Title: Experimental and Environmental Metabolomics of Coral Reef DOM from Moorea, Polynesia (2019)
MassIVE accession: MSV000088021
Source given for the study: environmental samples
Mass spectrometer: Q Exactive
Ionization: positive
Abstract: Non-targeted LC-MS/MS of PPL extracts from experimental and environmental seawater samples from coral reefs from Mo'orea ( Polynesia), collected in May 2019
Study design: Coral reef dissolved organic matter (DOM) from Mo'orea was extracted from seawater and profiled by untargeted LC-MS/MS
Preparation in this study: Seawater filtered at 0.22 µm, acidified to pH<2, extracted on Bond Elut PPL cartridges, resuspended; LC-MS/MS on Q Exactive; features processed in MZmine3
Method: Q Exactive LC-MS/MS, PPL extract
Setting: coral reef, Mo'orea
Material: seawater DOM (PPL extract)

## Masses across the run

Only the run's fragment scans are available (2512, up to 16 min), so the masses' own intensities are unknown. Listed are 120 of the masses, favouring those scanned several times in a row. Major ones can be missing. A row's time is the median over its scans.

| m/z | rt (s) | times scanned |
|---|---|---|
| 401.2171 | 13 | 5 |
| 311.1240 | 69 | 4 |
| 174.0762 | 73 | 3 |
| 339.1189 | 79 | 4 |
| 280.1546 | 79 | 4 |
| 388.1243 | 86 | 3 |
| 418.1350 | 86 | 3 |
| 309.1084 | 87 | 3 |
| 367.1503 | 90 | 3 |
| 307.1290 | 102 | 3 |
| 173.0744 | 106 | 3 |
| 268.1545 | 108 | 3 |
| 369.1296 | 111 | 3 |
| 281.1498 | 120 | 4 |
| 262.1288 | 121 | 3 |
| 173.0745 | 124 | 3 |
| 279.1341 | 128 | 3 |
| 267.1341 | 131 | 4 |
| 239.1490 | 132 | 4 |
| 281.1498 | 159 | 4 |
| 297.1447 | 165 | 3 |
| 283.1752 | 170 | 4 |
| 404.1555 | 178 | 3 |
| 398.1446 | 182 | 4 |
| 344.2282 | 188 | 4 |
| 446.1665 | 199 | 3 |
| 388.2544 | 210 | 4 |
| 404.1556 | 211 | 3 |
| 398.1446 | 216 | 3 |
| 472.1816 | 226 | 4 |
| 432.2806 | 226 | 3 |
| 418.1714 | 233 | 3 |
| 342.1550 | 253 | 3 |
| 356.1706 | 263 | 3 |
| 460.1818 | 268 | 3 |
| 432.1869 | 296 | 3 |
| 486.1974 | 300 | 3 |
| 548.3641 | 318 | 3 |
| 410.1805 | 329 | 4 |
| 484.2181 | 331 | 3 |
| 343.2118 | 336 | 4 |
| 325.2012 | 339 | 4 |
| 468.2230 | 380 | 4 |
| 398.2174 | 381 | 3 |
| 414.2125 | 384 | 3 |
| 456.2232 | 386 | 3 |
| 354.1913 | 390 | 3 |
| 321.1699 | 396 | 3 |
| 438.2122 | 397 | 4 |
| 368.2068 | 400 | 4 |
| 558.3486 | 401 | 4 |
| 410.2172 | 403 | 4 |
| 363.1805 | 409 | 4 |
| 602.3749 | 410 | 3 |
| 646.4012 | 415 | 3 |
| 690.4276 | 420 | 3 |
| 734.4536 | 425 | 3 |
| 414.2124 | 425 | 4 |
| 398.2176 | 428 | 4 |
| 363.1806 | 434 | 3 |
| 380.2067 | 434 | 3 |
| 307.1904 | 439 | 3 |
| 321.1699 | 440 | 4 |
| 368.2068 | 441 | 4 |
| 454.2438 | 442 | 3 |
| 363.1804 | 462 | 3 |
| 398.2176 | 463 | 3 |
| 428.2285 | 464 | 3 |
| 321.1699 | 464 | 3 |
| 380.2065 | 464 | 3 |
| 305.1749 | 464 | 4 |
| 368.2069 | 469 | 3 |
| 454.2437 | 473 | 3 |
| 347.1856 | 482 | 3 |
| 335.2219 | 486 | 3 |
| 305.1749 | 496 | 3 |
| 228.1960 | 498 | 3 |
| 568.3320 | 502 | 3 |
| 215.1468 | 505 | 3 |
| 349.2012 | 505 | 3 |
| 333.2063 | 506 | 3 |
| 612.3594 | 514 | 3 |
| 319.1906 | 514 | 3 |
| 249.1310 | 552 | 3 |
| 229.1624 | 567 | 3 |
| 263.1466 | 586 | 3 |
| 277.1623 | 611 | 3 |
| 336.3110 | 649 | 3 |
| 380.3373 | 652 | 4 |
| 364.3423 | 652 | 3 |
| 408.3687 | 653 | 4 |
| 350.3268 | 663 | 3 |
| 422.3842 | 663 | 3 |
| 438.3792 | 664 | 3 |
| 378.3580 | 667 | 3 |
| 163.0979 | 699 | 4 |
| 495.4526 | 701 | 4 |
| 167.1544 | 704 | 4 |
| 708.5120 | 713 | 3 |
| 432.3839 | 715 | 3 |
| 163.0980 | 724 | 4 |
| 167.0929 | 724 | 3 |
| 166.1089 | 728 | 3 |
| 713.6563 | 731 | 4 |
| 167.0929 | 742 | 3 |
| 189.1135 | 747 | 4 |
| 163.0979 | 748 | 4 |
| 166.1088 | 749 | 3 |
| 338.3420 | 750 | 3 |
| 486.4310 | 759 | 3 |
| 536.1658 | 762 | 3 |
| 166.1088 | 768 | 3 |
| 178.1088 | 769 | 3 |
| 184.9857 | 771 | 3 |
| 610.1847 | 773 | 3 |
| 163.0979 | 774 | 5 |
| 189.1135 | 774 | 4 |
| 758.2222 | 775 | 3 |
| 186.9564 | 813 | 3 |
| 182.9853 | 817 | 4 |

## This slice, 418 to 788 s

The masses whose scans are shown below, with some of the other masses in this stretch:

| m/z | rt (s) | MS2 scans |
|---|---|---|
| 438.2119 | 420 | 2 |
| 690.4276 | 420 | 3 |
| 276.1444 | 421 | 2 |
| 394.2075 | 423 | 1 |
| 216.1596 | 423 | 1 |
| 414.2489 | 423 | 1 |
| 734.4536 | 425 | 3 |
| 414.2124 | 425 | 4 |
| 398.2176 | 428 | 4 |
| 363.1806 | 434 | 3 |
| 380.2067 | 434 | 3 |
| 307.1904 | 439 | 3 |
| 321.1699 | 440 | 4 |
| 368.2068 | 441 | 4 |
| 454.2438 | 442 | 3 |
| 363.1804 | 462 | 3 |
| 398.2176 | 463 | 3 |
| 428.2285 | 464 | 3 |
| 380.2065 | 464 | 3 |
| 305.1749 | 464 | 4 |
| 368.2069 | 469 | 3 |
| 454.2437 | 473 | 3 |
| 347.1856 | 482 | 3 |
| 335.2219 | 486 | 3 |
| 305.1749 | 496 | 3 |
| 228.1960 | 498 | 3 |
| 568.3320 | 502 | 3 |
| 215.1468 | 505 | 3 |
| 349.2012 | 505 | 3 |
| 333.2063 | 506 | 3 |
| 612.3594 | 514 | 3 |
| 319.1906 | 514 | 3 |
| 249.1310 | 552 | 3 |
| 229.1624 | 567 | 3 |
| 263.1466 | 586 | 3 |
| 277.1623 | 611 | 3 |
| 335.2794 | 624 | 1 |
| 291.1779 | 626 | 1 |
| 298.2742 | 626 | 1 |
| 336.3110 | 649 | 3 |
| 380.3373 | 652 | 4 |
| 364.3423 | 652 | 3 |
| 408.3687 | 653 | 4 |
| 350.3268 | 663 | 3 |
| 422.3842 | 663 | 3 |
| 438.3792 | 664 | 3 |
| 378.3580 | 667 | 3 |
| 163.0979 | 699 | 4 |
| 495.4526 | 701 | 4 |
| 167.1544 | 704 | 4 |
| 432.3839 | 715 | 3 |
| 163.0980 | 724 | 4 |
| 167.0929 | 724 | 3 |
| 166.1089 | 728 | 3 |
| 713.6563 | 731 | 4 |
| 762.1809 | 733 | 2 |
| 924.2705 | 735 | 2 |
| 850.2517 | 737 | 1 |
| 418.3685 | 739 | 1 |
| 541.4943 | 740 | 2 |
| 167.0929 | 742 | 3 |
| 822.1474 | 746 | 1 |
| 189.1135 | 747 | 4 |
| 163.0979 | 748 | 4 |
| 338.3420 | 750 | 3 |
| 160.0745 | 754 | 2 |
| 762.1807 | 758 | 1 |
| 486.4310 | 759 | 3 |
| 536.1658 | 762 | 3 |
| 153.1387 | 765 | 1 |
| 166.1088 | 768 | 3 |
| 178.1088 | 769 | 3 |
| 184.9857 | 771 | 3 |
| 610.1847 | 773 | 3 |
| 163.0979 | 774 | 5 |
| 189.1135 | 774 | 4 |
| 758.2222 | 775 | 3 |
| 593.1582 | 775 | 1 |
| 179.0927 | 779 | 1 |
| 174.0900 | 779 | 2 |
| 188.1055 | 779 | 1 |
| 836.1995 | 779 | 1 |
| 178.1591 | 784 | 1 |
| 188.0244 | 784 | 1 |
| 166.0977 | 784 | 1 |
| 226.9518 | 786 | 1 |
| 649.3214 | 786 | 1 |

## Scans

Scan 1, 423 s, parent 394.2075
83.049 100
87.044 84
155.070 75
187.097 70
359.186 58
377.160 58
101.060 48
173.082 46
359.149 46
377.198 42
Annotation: C17H32NO9+; most likely C17H28O9 as [M+NH4]+. No structure assigned.
Peak formulas, by exact mass:
  83.049 = C5H7O+
  87.044 = C4H7O2+
  101.060 = C5H9O2+
  155.070 = C8H11O3+
  173.082 = C8H13O4+
  187.097 = C9H15O4+

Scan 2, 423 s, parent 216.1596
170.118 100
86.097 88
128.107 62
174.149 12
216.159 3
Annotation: Best structure, with high confidence: Ethyl 3-(N-butylacetamido)propionate, CCCCN(CCC(=O)OCC)C(C)=O (C11H21NO3, [M+H]+). Class: Carboxylic acids and derivatives.
Peak formulas, by exact mass:
  86.097 = C5H12N+ (loss of C6H10O3)
  128.107 = C7H14NO+ (*CN(CCCC)C(C)=O)
  170.118 = C9H16NO2+ (loss of C2H6O)
  174.149 = C9H20NO2+ (loss of C2H2O)
  216.159 = C11H22NO3+ (precursor)
Candidates for C11H21NO3 [M+H]+, with the chance of each:
  Ethyl 3-(N-butylacetamido)propionate, CCCCN(CCC(=O)OCC)C(C)=O (96%)
  none of these (4%)

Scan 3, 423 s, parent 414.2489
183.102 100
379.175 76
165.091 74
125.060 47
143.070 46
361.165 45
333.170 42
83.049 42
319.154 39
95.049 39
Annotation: The ion is C21H36NO7+.
Peak formulas, by exact mass:
  83.049 = C5H7O+
  95.049 = C6H7O+
  125.060 = C7H9O2+
  143.070 = C7H11O3+
  165.091 = C10H13O2+
  183.102 = C10H15O3+
  319.154 = C18H23O5+
  333.170 = C19H25O5+

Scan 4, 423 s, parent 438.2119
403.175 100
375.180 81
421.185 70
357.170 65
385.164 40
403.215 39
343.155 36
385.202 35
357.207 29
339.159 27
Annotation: C22H32NO8+; most likely C22H28O8 as [M+NH4]+. No structure assigned.
Peak formulas, by exact mass:
  339.159 = C21H23O4+
  343.155 = C20H23O5+
  357.170 = C21H25O5+
  375.180 = C21H27O6+ (loss of CH5NO2)
  385.164 = C22H25O6+ (loss of 2 H2O + NH3)
  403.175 = C22H27O7+ (loss of H2O + NH3)

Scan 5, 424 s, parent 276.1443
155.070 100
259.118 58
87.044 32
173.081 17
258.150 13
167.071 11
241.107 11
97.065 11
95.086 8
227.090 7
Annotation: The ion is C12H22NO6+.
Peak formulas, by exact mass:
  87.044 = C4H7O2+ (loss of C8H15NO4)
  95.086 = C7H11+ (loss of C5H11NO6)
  97.065 = C6H9O+ (loss of C6H13NO5)
  155.070 = C8H11O3+ (loss of C4H11NO3)
  167.071 = C9H11O3+
  173.081 = C8H13O4+ (loss of C4H9NO2)
  241.107 = C12H17O5+ (loss of H2O + NH3)
  259.118 = C12H19O6+ (loss of NH3)

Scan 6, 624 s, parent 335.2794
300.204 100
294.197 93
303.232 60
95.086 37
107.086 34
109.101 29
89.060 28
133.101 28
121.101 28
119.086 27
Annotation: C18H39O5+; most likely C18H38O5 as [M+H]+. No structure assigned. A better scan would help confirm this.
Peak formulas, by exact mass:
  95.086 = C7H11+
  107.086 = C8H11+
  109.101 = C8H13+
  119.086 = C9H11+
  121.101 = C9H13+
  133.101 = C10H13+

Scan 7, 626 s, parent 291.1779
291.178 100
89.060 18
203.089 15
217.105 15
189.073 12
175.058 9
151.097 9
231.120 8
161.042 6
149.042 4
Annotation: Ion formula probably C18H27OS+.
Peak formulas, by exact mass:
  149.042 = C9H9S+ (loss of C9H18O)
  161.042 = C10H9S+ (loss of C8H18O)
  175.058 = C11H11S+ (loss of C7H16O)
  189.073 = C12H13S+ (loss of C6H14O)
  203.089 = C13H15S+ (loss of C5H12O)
  217.105 = C14H17S+ (loss of C4H10O)
  231.120 = C15H19S+ (loss of C3H8O)
  291.178 = C18H27OS+ (precursor)

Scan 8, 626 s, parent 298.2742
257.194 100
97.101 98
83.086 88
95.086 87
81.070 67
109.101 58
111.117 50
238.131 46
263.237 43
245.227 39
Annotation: The ion is C18H36NO2+. Class: Fatty Acyls.
Peak formulas, by exact mass:
  81.070 = C6H9+
  83.086 = C6H11+
  95.086 = C7H11+
  97.101 = C7H13+
  109.101 = C8H13+ (loss of C10H23NO2)
  111.117 = C8H15+ (loss of C10H21NO2)
  245.227 = C18H29+ (loss of 2 H2O + NH3)
  263.237 = C18H31O+ (loss of H2O + NH3)

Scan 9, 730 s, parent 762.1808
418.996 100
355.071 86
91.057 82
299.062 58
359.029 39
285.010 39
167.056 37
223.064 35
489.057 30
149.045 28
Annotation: Likely siloxane background ion.

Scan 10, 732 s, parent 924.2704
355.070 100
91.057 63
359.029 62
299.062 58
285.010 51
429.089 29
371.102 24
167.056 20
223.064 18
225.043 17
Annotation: Likely siloxane background ion.

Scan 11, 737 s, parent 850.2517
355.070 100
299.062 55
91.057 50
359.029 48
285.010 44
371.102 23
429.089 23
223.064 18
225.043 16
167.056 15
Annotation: Likely siloxane background ion.

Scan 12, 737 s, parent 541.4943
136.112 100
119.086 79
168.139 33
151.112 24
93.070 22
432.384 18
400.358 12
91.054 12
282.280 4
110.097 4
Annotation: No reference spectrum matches. Formula candidates: C32H65N2O4+ 0.63. If C32H65N2O4+: fragments: 168.139 C10H18NO+, 151.112 C10H15O+, 136.112 C9H14N+, 119.086 C9H11+, 93.070 C7H9+, 91.054 C7H7+.

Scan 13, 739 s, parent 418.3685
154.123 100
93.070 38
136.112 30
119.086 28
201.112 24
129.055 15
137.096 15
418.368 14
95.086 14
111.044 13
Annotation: Ion formula probably C27H48NO2+.
Peak formulas, by exact mass:
  93.070 = C7H9+
  95.086 = C7H11+
  111.044 = C6H7O2+
  119.086 = C9H11+
  136.112 = C9H14N+
  137.096 = C9H13O+
  154.123 = C9H16NO+
  418.368 = C27H48NO2+ (precursor)

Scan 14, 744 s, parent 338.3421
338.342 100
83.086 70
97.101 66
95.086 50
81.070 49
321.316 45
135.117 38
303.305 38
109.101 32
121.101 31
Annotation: C22H44NO+; most likely C22H43NO as [M+H]+. No structure assigned. Class: Fatty Acyls.
Peak formulas, by exact mass:
  81.070 = C6H9+
  83.086 = C6H11+
  95.086 = C7H11+
  97.101 = C7H13+
  109.101 = C8H13+
  121.101 = C9H13+
  135.117 = C10H15+
  303.305 = C22H39+ (loss of H2O + NH3)
  321.316 = C22H41O+ (loss of NH3)
  338.342 = C22H44NO+ (precursor)

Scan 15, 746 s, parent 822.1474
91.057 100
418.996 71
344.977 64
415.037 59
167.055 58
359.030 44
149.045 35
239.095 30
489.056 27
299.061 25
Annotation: Likely siloxane background ion. A better scan would help confirm this.

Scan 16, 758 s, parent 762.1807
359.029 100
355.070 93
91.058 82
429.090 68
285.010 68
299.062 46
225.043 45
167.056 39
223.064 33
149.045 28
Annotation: Likely siloxane background ion.

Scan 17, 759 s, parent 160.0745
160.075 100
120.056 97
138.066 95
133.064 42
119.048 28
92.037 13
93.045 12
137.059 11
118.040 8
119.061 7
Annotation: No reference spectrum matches. Formula: undetermined. Neutral losses: HCN to 133.064. Fragments with one fitting formula: 120.056 C6H6N3+, 119.061 C7H7N2+, 118.040 C6H4N3+, 93.045 C5H5N2+.

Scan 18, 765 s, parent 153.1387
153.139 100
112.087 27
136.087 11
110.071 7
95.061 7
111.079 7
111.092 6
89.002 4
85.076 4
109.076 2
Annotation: Ion formula probably C9H17N2+. This spectrum alone may not be enough to confirm it.

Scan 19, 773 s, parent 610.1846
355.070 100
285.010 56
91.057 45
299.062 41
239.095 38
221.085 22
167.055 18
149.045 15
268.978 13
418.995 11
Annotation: Likely siloxane background ion.

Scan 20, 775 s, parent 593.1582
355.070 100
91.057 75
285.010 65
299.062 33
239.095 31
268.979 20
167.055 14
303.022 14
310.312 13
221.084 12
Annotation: Likely siloxane background ion.

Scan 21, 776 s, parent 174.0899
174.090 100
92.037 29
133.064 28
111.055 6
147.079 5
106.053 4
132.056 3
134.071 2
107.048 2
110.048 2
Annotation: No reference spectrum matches. Formula: undetermined. Neutral losses: HCN to 147.079. Fragments with one fitting formula: 134.071 C7H8N3+, 132.056 C7H6N3+.

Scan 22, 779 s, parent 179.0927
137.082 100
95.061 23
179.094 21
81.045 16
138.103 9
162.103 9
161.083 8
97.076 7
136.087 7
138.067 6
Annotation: C8H11N4O+; most likely C8H10N4O as [M+H]+. No structure assigned.
Peak formulas, by exact mass:
  81.045 = C4H5N2+ (loss of C4H6N2O)
  95.061 = C5H7N2+ (loss of C3H4N2O)
  97.076 = C5H9N2+ (loss of C3H2N2O)
  136.087 = C7H10N3+ (loss of HNCO)
  137.082 = C6H9N4+ (loss of C2H2O)
  138.067 = C6H8N3O+ (loss of C2H3N)
  161.083 = C8H9N4+ (loss of H2O)
  179.094 = C8H11N4O+ (precursor)

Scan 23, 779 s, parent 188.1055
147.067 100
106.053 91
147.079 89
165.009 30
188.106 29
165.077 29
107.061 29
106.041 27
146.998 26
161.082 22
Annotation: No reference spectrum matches. Formula: undetermined. Fragments with one fitting formula: 161.082 C8H9N4+, 147.067 C7H7N4+.

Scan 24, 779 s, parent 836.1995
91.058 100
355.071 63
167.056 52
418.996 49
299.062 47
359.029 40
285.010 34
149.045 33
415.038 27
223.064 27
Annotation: Likely siloxane background ion.

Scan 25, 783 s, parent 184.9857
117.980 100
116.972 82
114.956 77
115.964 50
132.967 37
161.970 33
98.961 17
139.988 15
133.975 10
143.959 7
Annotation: Likely inorganic or metal-containing ion.

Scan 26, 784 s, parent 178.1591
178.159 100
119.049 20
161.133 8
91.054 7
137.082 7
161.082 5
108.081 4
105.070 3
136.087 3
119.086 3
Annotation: C12H20N+; most likely C12H19N as [M+H]+. No structure assigned.

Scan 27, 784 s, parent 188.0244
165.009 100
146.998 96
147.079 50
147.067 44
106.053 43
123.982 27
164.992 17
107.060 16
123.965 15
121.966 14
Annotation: Probably not a sample metabolite as such: iron adduct ion, FeC5H12N2O2+. A better scan would help confirm this.

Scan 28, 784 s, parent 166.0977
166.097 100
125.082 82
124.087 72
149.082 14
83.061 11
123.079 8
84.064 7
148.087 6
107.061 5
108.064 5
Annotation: C8H12N3O+; most likely C8H11N3O as [M+H]+. No structure assigned.

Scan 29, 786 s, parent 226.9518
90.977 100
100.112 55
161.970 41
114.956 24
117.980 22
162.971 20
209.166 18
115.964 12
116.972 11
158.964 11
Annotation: Likely salt cluster ion. A better scan would help confirm this.

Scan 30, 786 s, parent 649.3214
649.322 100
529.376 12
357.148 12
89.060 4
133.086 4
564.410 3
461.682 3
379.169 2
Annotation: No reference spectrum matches. Formula: undetermined. Fragments with one fitting formula: 133.086 C6H13O3+, 89.060 C4H9O2+. Often a marker: 133.086 (polyethylene glycol unit), 89.060 (polyethylene glycol unit); isomers are possible.

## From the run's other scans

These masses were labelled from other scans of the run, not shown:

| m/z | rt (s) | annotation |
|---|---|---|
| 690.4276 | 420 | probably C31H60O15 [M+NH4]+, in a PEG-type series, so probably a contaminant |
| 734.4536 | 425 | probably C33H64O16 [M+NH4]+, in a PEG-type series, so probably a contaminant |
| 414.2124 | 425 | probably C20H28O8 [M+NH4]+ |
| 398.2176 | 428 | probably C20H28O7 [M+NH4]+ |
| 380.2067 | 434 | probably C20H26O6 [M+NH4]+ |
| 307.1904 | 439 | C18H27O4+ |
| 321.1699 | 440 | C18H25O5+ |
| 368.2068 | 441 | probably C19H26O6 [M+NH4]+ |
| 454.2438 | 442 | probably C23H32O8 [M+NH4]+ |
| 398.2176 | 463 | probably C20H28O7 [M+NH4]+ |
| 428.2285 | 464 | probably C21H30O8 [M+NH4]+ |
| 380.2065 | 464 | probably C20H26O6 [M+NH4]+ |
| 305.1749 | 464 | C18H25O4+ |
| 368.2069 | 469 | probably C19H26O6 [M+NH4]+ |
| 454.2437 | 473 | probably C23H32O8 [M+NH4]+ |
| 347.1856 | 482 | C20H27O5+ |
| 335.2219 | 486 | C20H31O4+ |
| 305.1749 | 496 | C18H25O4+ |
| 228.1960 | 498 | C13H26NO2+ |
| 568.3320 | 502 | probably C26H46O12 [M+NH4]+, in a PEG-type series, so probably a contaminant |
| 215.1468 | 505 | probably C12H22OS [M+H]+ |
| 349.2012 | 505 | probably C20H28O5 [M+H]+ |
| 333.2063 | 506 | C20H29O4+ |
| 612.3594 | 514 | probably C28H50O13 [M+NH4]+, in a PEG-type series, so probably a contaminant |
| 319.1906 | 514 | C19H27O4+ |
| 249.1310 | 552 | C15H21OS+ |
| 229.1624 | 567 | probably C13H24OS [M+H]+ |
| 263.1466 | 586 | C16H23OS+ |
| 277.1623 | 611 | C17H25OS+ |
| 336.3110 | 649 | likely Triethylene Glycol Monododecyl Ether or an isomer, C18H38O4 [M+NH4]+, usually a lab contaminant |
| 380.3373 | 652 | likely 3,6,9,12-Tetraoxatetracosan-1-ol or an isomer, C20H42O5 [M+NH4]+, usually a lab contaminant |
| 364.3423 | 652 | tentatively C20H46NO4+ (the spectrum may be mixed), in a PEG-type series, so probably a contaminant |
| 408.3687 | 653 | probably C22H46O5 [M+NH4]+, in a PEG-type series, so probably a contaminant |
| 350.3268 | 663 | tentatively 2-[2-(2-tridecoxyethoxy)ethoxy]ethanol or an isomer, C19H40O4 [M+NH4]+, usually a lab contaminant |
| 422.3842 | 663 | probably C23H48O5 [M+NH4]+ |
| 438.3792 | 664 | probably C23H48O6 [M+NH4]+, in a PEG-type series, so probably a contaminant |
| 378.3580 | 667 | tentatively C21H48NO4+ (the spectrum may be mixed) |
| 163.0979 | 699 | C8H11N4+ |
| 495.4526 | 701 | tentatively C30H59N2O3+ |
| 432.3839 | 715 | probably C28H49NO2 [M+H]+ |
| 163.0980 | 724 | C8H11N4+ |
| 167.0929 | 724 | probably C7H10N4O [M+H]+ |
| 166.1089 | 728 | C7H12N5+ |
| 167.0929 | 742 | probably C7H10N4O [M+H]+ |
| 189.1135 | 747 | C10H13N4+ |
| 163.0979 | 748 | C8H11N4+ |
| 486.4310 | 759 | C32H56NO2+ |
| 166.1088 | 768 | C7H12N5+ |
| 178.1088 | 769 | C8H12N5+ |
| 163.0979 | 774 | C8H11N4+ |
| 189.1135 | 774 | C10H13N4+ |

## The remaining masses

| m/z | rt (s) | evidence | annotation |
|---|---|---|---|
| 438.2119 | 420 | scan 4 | probably C22H28O8 [M+NH4]+ |
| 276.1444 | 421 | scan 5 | C12H22NO6+ |
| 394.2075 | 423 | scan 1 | probably C17H28O9 [M+NH4]+ |
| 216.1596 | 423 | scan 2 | Ethyl 3-(N-butylacetamido)propionate, C11H21NO3 [M+H]+ |
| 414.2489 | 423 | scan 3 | C21H36NO7+ |
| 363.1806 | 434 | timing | probably [M+H]+ of the molecule that gives 380.2067 (C20H26O6) |
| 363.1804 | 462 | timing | probably [M+H-H2O]+ of the molecule that gives 398.2176 (C20H28O7) |
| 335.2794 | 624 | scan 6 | probably C18H38O5 [M+H]+ |
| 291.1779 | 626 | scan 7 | tentatively C18H27OS+ |
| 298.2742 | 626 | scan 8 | C18H36NO2+ |
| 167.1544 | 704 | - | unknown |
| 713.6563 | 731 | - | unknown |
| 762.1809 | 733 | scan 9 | probably a siloxane background ion |
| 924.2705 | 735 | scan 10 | probably a siloxane background ion |
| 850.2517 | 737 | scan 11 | probably a siloxane background ion |
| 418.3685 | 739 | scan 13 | tentatively C27H48NO2+ |
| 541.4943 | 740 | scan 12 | unknown |
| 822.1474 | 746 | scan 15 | probably a siloxane background ion |
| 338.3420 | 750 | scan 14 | probably C22H43NO [M+H]+ |
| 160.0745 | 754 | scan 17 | unknown |
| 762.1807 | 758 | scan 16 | probably a siloxane background ion |
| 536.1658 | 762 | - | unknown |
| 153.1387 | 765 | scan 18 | tentatively C9H17N2+ |
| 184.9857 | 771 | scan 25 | probably an inorganic or metal-containing ion |
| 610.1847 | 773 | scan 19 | probably a siloxane background ion |
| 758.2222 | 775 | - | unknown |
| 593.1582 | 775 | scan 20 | probably a siloxane background ion |
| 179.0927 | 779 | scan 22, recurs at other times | probably C8H10N4O [M+H]+ (perhaps background, or a peak's tail) |
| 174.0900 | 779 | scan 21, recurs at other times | unknown (perhaps background, or a peak's tail) |
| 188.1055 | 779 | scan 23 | unknown |
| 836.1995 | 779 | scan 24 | probably a siloxane background ion |
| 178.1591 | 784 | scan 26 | probably C12H19N [M+H]+ |
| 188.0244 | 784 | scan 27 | probably an iron adduct ion |
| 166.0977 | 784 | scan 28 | probably C8H11N3O [M+H]+ |
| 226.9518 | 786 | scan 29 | probably a salt cluster ion |
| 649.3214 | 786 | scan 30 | unknown |

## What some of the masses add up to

- At 434 s, 2 masses probably come from one molecule, C20H26O6: 380.2067 [M+NH4]+ and 363.1806 [M+H]+.
- At 463 s, 2 masses probably come from one molecule, C20H28O7: 398.2176 [M+NH4]+ and 363.1804 [M+H-H2O]+.